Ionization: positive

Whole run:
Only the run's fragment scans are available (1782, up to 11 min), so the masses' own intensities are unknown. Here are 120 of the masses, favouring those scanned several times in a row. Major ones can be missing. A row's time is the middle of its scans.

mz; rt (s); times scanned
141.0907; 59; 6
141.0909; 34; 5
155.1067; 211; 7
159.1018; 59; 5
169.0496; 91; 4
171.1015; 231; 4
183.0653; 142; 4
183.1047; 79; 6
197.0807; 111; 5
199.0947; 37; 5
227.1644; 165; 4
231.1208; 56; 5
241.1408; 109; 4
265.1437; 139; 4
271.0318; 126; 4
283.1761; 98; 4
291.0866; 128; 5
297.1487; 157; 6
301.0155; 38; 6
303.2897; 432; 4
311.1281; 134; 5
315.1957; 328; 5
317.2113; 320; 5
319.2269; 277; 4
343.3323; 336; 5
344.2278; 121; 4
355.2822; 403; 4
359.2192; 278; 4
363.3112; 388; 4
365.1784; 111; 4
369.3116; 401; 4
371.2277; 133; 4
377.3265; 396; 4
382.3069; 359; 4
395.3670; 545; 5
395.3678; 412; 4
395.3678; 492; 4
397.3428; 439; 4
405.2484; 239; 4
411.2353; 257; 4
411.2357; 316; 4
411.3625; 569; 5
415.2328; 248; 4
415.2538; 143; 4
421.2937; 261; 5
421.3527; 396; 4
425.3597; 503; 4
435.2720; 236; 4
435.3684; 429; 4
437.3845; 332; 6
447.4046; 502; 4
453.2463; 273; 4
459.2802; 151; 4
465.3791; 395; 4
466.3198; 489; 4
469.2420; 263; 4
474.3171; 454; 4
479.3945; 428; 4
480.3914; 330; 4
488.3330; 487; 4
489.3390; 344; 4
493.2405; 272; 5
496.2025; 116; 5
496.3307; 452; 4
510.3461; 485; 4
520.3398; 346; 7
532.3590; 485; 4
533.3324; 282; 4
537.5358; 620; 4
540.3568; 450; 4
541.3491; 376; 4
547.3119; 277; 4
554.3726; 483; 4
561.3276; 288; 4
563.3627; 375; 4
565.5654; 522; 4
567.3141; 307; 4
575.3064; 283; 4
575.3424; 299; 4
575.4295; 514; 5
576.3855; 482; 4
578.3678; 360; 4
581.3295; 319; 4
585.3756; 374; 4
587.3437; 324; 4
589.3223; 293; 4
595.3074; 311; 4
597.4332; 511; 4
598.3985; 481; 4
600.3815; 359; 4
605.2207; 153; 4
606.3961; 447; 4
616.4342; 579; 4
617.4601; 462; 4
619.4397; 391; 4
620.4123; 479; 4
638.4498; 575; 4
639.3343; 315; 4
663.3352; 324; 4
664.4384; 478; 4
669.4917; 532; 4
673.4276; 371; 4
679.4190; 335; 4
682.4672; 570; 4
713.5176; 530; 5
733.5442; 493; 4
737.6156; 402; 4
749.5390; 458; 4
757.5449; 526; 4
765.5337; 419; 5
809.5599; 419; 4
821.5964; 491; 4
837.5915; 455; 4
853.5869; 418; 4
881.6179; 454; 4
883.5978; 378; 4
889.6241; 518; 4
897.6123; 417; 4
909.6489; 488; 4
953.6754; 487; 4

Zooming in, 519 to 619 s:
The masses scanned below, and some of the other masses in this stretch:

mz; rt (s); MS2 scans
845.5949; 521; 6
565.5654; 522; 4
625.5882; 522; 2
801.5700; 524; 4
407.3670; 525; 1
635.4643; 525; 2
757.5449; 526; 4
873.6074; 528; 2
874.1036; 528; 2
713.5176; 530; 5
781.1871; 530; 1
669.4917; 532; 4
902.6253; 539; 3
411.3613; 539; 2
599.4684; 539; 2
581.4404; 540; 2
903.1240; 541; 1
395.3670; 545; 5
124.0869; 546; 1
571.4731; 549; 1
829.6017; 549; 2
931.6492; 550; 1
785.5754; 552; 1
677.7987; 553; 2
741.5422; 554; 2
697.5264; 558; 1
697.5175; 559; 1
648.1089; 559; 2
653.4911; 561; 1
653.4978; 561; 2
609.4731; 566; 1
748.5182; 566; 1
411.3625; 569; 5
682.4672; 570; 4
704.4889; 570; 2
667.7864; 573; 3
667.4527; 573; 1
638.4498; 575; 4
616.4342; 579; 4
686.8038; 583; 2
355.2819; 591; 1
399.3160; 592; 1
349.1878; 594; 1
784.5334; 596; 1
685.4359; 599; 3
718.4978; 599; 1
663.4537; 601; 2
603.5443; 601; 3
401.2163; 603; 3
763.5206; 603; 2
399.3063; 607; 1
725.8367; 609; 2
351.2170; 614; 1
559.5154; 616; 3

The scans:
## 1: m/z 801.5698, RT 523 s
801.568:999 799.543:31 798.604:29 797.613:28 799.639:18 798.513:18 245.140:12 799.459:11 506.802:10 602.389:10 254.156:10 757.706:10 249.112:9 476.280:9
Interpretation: Best ion formula, uncertain: C42H82NaO12+. A better scan would help confirm this.

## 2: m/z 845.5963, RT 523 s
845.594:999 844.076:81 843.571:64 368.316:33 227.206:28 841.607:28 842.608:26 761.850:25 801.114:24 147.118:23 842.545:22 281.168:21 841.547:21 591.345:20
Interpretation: Best ion formula, uncertain: C44H86NaO13+. A better scan would help confirm this.

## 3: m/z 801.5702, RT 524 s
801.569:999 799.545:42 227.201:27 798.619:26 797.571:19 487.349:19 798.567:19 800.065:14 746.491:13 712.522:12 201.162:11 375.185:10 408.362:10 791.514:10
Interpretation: Best ion formula, uncertain: C42H82NaO12+. A better scan would help confirm this.

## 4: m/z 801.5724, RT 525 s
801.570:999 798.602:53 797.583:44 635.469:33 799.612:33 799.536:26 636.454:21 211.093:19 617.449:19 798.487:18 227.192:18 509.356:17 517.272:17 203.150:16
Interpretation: Best ion formula, uncertain: C42H82NaO12+. A better scan would help confirm this.

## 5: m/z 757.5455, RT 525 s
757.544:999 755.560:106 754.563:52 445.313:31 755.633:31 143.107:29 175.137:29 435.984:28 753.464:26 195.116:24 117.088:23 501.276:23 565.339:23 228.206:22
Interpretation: Best ion formula, uncertain: C40H78NaO11+. Another ion of the same compound would help confirm this.

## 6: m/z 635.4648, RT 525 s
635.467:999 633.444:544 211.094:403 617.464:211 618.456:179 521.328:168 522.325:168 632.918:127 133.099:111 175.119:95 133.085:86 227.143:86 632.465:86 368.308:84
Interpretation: Best ion formula, uncertain: C41H63O5+. A better scan would help confirm this.

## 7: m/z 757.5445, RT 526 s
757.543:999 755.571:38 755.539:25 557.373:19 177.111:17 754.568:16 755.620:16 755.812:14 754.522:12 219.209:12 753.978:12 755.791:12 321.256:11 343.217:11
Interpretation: Best ion formula, uncertain: C40H78NaO11+. Another ion of the same compound would help confirm this.

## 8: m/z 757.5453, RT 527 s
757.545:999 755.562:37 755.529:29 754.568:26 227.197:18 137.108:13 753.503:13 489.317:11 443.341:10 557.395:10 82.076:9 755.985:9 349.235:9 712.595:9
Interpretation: Best ion formula, uncertain: C40H78NaO11+. Another ion of the same compound would help confirm this.

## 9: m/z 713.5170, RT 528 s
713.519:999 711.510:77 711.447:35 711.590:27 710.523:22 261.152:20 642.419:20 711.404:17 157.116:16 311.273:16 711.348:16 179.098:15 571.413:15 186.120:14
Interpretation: Formula: undetermined. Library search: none.

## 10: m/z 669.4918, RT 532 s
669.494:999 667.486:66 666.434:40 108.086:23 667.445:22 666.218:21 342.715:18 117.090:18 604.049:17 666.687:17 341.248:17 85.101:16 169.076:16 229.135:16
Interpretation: Small ions: 169.076 C11H9N2+, 85.101 C6H13+. Formula: undetermined. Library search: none.

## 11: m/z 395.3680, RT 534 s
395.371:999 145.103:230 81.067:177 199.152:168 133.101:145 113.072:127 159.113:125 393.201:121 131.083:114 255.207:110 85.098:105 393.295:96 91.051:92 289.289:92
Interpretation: Small ions: 133.101 C10H13+. Formula: undetermined. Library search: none.

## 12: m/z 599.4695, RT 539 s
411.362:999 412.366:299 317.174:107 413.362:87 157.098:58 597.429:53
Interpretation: Best ion formula, uncertain: C38H63O5+. A better scan would help confirm this.

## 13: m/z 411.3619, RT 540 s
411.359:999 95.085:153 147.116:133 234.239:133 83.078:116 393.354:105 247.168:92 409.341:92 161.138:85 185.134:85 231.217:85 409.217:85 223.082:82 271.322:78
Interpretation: Best ion formula, uncertain: C29H47O+.

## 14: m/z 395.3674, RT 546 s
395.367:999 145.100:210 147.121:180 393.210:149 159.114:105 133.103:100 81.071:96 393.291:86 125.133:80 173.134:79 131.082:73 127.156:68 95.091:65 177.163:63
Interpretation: Composition C29H47+; not identified further. A better scan would help confirm this.

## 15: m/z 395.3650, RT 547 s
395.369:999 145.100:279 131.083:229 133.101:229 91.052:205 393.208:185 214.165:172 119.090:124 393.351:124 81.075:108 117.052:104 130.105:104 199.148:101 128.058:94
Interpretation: Best ion formula, uncertain: C29H47+. A better scan would help confirm this.

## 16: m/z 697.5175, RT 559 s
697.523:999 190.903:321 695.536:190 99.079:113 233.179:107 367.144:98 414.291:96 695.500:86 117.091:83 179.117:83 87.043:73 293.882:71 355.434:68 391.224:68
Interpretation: Small ions: 117.091 C6H13O2+. Formula: undetermined. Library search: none.

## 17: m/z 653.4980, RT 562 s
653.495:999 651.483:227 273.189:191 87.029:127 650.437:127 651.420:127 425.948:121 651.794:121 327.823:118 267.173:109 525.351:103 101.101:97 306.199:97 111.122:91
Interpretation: Best ion formula, uncertain: C38H69O8+.

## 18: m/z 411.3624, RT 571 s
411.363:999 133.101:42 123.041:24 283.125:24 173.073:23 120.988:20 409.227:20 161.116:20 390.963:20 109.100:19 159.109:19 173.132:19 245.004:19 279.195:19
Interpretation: Best ion formula, uncertain: C29H47O+.

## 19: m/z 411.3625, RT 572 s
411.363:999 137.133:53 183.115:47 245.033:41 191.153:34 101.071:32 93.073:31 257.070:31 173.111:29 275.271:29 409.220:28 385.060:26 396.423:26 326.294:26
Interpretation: Best ion formula, uncertain: C29H47O+. A better scan would help confirm this.

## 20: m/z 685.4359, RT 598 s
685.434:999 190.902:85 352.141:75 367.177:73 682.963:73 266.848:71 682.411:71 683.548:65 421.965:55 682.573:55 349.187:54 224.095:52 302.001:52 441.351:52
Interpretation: Composition C42H63NaO4P+; not identified further. Another ion of the same compound would help confirm this.

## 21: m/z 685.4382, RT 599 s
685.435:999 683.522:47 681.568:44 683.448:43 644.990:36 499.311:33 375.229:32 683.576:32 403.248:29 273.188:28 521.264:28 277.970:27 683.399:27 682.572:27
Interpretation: Best ion formula, uncertain: C42H63NaO4P+. Another ion of the same compound would help confirm this.

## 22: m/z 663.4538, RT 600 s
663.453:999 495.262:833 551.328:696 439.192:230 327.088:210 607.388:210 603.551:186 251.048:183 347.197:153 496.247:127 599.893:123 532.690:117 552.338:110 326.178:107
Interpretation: Composition C42H64O4P+; not identified further.

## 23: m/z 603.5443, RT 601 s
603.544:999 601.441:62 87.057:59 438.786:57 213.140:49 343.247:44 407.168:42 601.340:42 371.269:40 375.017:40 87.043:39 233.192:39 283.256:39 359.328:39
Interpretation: Best ion formula, uncertain: C36H72N2NaO3+. Another ion of the same compound would help confirm this.

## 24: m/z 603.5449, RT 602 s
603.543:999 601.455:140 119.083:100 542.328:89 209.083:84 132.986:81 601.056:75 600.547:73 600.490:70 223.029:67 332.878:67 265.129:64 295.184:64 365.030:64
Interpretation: Best ion formula, uncertain: C36H72N2NaO3+. Another ion of the same compound would help confirm this.

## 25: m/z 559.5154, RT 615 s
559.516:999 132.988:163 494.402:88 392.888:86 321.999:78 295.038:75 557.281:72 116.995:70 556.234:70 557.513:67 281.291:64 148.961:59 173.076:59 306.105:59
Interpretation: Best ion formula, uncertain: C34H68N2NaO2+. Another ion of the same compound would help confirm this.

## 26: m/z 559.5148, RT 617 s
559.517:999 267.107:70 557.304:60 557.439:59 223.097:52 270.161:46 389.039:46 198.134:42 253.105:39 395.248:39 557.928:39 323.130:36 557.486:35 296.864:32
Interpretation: Best ion formula, uncertain: C34H68N2NaO2+. Another ion of the same compound would help confirm this.

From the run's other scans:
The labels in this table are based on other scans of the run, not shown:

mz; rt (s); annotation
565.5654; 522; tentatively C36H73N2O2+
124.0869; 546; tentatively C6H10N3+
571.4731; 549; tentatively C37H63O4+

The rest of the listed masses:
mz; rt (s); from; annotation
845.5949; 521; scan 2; tentatively C44H86NaO13+
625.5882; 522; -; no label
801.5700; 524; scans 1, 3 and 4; tentatively C42H82NaO12+
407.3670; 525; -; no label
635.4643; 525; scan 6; tentatively C41H63O5+
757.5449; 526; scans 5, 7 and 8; tentatively C40H78NaO11+
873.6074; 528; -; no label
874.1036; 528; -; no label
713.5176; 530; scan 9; no label
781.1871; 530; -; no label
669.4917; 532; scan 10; no label
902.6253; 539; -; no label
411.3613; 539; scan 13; tentatively C29H47O+
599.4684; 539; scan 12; tentatively C38H63O5+
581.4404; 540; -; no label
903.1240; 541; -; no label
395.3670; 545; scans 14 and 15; probably C29H47+
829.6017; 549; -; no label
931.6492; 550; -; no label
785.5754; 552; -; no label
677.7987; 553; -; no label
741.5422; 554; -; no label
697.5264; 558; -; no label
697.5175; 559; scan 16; no label
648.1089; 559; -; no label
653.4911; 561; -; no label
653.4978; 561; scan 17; tentatively C38H69O8+
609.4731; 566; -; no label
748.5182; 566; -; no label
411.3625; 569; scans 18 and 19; tentatively C29H47O+
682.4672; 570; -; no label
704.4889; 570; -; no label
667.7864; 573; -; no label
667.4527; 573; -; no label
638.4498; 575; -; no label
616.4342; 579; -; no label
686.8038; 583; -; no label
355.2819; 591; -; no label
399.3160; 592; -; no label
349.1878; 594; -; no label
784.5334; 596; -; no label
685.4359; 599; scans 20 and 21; probably C42H63NaO4P+
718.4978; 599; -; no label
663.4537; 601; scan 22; probably C42H64O4P+
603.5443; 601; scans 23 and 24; tentatively C36H72N2NaO3+
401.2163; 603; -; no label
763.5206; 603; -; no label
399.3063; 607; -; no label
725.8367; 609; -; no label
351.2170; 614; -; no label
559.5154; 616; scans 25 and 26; tentatively C34H68N2NaO2+